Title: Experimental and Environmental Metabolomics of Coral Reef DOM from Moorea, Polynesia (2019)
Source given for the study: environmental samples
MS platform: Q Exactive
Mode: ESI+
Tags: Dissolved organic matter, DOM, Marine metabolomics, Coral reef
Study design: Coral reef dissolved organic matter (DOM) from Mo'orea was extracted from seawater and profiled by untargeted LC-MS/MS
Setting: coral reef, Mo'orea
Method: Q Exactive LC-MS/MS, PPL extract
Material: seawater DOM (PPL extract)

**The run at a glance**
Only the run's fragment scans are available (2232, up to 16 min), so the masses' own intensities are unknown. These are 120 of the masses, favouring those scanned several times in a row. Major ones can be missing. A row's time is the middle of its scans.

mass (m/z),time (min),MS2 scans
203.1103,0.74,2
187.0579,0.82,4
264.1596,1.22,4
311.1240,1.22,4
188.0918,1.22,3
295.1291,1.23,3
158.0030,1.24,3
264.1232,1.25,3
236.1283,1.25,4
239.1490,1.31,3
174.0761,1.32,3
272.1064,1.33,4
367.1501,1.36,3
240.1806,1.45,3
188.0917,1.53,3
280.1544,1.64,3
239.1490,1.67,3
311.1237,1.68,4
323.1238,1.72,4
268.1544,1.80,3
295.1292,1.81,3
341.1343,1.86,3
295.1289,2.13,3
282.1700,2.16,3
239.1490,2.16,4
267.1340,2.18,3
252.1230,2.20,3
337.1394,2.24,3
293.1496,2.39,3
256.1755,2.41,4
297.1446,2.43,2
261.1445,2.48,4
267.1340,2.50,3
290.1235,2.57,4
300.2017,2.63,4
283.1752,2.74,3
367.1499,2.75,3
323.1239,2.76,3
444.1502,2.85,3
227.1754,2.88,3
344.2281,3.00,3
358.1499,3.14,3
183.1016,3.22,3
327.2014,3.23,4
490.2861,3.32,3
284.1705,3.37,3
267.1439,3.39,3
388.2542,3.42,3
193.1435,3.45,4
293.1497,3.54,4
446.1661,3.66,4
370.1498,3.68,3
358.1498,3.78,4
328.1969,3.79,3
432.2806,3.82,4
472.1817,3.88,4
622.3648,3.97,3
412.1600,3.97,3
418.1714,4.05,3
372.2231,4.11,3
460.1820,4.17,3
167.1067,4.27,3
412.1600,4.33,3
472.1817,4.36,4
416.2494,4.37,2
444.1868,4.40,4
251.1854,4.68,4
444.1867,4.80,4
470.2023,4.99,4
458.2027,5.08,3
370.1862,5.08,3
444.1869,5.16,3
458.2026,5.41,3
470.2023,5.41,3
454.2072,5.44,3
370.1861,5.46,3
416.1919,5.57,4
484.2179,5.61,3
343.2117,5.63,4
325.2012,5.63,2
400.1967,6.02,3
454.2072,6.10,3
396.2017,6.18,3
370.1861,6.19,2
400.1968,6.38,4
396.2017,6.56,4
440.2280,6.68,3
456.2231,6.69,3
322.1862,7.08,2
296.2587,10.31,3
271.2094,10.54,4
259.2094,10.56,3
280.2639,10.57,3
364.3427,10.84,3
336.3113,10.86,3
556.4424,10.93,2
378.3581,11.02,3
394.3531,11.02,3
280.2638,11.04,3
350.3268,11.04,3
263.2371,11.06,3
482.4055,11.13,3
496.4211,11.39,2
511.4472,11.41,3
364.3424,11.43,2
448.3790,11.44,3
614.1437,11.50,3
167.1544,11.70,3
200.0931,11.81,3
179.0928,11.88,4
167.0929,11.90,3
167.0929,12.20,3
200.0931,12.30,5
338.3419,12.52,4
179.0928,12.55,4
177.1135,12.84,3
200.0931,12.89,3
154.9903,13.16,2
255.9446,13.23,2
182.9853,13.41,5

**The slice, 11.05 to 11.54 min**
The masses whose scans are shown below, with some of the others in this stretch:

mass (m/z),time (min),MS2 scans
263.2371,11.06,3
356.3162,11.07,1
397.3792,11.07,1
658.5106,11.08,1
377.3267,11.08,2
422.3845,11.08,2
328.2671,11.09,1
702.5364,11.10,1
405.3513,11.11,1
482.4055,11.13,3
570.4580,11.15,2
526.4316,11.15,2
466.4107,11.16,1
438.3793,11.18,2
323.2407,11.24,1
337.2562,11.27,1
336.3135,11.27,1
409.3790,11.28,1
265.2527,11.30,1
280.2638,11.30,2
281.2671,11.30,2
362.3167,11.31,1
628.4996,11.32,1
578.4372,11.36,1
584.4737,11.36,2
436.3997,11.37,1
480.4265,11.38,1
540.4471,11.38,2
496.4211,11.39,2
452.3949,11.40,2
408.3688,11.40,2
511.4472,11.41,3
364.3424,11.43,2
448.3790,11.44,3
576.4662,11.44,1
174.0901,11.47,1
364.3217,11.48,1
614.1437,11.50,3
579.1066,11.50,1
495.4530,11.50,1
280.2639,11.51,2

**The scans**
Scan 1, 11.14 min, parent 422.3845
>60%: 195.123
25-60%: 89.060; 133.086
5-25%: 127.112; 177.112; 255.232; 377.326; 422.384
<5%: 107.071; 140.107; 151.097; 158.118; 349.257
C23H52NO5+; most likely C23H48O5 as [M+NH4]+. No structure assigned.
Possible structures for C23H48O5 [M+NH4]+ (probability):
  2-[2-[2-(2-pentadecoxyethoxy)ethoxy]ethoxy]ethanol, CCCCCCCCCCCCCCCOCCOCCOCCOCCO (0.17)
  other (0.83)
Peak assignments:
  107.071 = C4H11O3+
  127.112 = C8H15O+
  151.097 = C6H15O4+
  195.123 = C8H19O5+
  377.326 = C21H45O5+
  422.384 = C23H52NO5+ (precursor)

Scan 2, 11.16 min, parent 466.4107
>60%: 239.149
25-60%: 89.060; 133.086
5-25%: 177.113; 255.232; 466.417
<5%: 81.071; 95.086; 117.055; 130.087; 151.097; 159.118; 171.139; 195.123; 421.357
C25H56NO6+; most likely C25H52O6 as [M+NH4]+. No structure assigned.
Possible structures for C25H52O6 [M+NH4]+ (probability):
  CCCCCCCCCCCCCCCOCCOCCOCCOCCOCCO (0.29)
  CCCCCCCCCCCCCC(C)OCCOCCOCCOCCOCCO (in silico) (0.06)
  other (0.65)
Peak assignments:
  95.086 = C7H11+
  195.123 = C8H19O5+
  239.149 = C10H23O6+
  255.232 = C16H31O2+

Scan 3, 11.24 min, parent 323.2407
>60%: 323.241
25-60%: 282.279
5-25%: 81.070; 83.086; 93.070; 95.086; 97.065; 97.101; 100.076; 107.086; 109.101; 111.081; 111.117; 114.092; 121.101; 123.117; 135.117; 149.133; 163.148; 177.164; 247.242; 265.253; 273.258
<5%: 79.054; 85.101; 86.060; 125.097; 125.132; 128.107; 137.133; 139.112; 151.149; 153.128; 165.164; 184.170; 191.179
Small ions: 165.164 C12H21+, 163.148 C12H19+, 153.128 C10H17O+, 149.133 C11H17+, 139.112 C9H15O+, 137.133 C10H17+, 135.117 C10H15+, 128.107 C7H14NO+, 125.132 C9H17+, 125.097 C8H13O+, 123.117 C9H15+, 121.101 C9H13+, 114.092 C6H12NO+, 111.117 C8H15+, 111.081 C7H11O+, 109.101 C8H13+, 107.086 C8H11+, 100.076 C5H10NO+, 97.101 C7H13+, 97.065 C6H9O+, 95.086 C7H11+, 93.070 C7H9+, 86.060 C4H8NO+, 85.101 C6H13+, 83.086 C6H11+, 81.070 C6H9+. No confident formula. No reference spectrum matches.

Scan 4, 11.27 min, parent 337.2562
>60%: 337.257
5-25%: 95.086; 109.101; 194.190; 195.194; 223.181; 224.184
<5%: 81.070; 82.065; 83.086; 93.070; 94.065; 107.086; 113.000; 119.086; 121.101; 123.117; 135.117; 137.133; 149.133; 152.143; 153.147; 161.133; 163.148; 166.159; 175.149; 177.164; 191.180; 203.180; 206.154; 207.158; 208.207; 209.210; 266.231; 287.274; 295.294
Small ions: 166.159 C11H20N+, 163.148 C12H19+, 161.133 C12H17+, 152.143 C10H18N+, 149.133 C11H17+, 137.133 C10H17+, 135.117 C10H15+, 123.117 C9H15+, 121.101 C9H13+, 119.086 C9H11+, 109.101 C8H13+, 107.086 C8H11+, 95.086 C7H11+, 94.065 C6H8N+, 93.070 C7H9+, 83.086 C6H11+, 82.065 C5H8N+, 81.070 C6H9+. No confident formula. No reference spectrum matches.

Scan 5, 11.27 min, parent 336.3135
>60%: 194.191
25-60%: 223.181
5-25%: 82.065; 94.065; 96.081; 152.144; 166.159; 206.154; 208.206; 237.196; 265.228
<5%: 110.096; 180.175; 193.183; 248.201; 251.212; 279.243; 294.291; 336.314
Small ions: 96.081 C6H10N+, 94.065 C6H8N+, 82.065 C5H8N+. No confident formula. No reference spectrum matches.

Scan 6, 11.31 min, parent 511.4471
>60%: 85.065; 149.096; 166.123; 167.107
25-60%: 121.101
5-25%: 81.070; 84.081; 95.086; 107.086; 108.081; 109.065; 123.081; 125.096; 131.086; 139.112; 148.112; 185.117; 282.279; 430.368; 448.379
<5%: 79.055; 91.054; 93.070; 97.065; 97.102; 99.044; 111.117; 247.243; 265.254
Tentative composition C30H59N2O4+.
Peak assignments:
  79.055 = C6H7+
  81.070 = C6H9+
  84.081 = C5H10N+
  85.065 = C5H9O+
  93.070 = C7H9+
  95.086 = C7H11+
  97.102 = C7H13+
  107.086 = C8H11+
  108.081 = C7H10N+
  109.065 = C7H9O+
  111.117 = C8H15+
  121.101 = C9H13+
  123.081 = C8H11O+
  125.096 = C8H13O+
  131.086 = C10H11+
  139.112 = C9H15O+
  148.112 = C10H14N+
  149.096 = C10H13O+
  166.123 = C10H16NO+
  167.107 = C10H15O2+
  185.117 = C10H17O3+
  282.279 = C18H36NO+
  430.368 = C28H48NO2+
  448.379 = C28H50NO3+

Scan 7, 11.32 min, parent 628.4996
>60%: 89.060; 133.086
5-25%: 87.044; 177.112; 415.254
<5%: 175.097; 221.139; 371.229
Tentatively CCCCCCCCCCCCCCOCCOCCOCCOCCOCCOCCOCCOCCOCCO or a related isomer (C32H66O10, [M+NH4]+). Likely class: Organooxygen compounds.
Peak assignments:
  87.044 = C4H7O2+
  89.060 = C4H9O2+
  133.086 = C6H13O3+
  177.112 = C8H17O4+
  415.254 = C18H39O10+

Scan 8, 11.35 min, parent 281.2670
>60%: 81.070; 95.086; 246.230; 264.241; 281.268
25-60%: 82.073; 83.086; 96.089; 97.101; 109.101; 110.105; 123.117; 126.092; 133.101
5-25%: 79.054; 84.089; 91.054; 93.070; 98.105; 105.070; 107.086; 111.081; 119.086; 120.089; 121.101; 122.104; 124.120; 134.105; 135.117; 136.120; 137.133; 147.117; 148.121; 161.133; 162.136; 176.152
Tentatively the lipid FA 18:2 amide (C18H33NO, [M+H]+). What was isolated is the M+1 isotope of that ion.

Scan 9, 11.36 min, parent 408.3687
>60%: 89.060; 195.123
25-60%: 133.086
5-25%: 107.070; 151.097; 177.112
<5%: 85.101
Tentatively 2-[2-[2-(2-tetradecoxyethoxy)ethoxy]ethoxy]ethanol, CCCCCCCCCCCCCCOCCOCCOCCOCCO or a related isomer (C22H46O5, [M+NH4]+). Likely class: Organooxygen compounds.
Peak assignments:
  107.070 = C4H11O3+
  151.097 = C6H15O4+
  195.123 = C8H19O5+

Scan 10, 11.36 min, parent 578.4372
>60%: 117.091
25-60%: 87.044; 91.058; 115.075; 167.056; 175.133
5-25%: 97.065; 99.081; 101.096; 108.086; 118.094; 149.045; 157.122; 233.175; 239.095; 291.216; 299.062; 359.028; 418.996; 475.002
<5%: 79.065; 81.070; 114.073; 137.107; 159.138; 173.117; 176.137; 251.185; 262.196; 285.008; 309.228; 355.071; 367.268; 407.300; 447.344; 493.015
Small ions: 157.122 C9H17O2+, 149.045 C5H9O5+, 117.091 C6H13O2+, 115.075 C6H11O2+, 101.096 C6H13O+, 99.081 C6H11O+, 97.065 C6H9O+, 87.044 C4H7O2+. No confident formula. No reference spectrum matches.

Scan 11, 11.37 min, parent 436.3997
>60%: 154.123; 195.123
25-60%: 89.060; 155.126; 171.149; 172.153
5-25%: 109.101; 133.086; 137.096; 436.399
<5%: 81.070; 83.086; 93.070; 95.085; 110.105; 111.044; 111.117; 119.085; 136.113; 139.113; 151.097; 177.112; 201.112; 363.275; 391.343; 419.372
Tentative composition C24H54NO5+.
Peak assignments:
  95.085 = C7H11+
  109.101 = C8H13+
  137.096 = C9H13O+
  154.123 = C9H16NO+
  195.123 = C8H19O5+
  436.399 = C24H54NO5+ (precursor)

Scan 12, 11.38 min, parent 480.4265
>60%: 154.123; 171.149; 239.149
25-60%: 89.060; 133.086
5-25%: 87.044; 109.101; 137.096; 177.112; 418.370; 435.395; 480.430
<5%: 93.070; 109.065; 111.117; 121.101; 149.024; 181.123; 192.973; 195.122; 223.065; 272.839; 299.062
Tentative composition C26H58NO6+.
Peak assignments:
  87.044 = C4H7O2+
  93.070 = C7H9+
  109.101 = C8H13+
  137.096 = C9H13O+
  154.123 = C9H16NO+
  181.123 = C11H17O2+
  239.149 = C10H23O6+
  480.430 = C26H58NO6+ (precursor)

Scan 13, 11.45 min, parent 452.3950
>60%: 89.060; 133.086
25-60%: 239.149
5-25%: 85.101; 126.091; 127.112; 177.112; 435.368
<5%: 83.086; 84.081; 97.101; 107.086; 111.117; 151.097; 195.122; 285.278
Likely CCCCCCCCCCCCCCOCCOCCOCCOCCOCCO or a close isomer (C24H50O6, [M+NH4]+). Likely class: Organooxygen compounds.
Peak assignments:
  85.101 = C6H13+
  127.112 = C8H15O+
  151.097 = C6H15O4+
  195.122 = C8H19O5+
  239.149 = C10H23O6+
  435.368 = C24H51O6+

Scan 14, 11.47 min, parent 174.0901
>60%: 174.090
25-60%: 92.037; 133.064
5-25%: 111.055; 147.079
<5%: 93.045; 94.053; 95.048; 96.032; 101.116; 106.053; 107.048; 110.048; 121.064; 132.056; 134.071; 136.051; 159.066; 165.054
Losses from the precursor: HCN to 147.079. Small ions: 134.071 C7H8N3+, 132.056 C7H6N3+. No confident formula. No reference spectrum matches.

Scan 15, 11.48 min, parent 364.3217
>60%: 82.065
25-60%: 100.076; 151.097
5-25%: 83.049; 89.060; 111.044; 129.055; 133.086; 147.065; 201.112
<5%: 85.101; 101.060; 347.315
Composition C23H42NO2+; not identified further. This scan alone may not settle the call.
Peak assignments:
  82.065 = C5H8N+
  83.049 = C5H7O+
  100.076 = C5H10NO+
  111.044 = C6H7O2+

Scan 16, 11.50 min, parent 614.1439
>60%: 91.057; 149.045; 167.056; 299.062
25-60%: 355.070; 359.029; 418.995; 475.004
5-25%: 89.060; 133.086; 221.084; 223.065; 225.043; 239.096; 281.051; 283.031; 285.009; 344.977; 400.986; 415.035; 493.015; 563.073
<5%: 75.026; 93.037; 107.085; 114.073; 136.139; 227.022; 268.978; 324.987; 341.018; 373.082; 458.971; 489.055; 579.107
Small ions: 133.086 C6H13O3+, 89.060 C4H9O2+. No confident formula. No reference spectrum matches.

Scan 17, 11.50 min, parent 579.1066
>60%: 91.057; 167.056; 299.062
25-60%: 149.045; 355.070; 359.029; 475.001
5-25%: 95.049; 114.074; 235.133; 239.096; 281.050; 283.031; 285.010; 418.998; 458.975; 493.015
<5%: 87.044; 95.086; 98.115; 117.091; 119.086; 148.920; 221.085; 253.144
Reads as siloxane background ion.

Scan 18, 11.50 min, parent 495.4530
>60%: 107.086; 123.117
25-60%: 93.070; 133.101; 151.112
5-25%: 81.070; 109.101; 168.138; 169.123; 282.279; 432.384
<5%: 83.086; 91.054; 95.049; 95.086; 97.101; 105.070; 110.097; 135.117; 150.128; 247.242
Tentative composition C30H59N2O3+. This ion alone may not settle the call.
Peak assignments:
  81.070 = C6H9+
  93.070 = C7H9+
  107.086 = C8H11+
  109.101 = C8H13+
  123.117 = C9H15+
  133.101 = C10H13+
  151.112 = C10H15O+
  168.138 = C10H18NO+
  169.123 = C10H17O2+
  282.279 = C18H36NO+
  432.384 = C28H50NO2+

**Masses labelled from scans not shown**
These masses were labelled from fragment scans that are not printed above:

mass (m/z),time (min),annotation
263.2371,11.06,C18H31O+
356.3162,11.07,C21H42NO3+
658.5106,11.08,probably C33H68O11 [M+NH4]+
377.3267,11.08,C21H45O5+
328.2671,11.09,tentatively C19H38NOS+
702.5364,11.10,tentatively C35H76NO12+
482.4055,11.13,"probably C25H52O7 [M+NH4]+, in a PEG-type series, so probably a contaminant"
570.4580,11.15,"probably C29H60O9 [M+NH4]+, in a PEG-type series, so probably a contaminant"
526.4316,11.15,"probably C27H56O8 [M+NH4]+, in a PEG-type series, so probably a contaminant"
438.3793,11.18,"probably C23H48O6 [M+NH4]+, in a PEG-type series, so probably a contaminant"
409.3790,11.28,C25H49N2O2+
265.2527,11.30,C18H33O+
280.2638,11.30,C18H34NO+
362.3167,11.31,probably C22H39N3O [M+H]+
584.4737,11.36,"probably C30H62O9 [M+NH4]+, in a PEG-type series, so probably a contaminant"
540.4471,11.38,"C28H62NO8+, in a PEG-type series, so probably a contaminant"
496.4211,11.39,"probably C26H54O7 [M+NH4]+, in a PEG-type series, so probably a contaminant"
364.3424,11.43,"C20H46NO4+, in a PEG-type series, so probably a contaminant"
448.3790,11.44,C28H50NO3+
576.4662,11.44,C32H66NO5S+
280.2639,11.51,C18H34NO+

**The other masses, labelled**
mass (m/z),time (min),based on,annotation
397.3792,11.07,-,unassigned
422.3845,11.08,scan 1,probably C23H48O5 [M+NH4]+
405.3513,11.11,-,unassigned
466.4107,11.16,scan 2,probably C25H52O6 [M+NH4]+
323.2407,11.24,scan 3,unassigned
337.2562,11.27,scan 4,unassigned
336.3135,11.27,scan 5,unassigned
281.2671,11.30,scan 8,perhaps an isotope peak of C18H34NO+
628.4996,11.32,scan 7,"tentatively CCCCCCCCCCCCCCOCCOCCOCCOCCOCCOCCOCCOCCOCCO or an isomer, C32H66O10 [M+NH4]+, usually a lab contaminant"
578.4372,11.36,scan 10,unassigned
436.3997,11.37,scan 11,tentatively C24H54NO5+
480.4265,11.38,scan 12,tentatively C26H58NO6+
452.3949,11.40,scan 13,"likely CCCCCCCCCCCCCCOCCOCCOCCOCCOCCO or an isomer, C24H50O6 [M+NH4]+, usually a lab contaminant"
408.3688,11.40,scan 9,"tentatively 2-[2-[2-(2-tetradecoxyethoxy)ethoxy]ethoxy]ethanol or an isomer, C22H46O5 [M+NH4]+, usually a lab contaminant"
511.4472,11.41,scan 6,tentatively C30H59N2O4+
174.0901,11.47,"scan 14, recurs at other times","unassigned (perhaps background, or a peak's tail)"
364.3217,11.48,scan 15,probably C23H42NO2+
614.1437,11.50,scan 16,unassigned
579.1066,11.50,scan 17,probably a siloxane background ion
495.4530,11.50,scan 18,tentatively C30H59N2O3+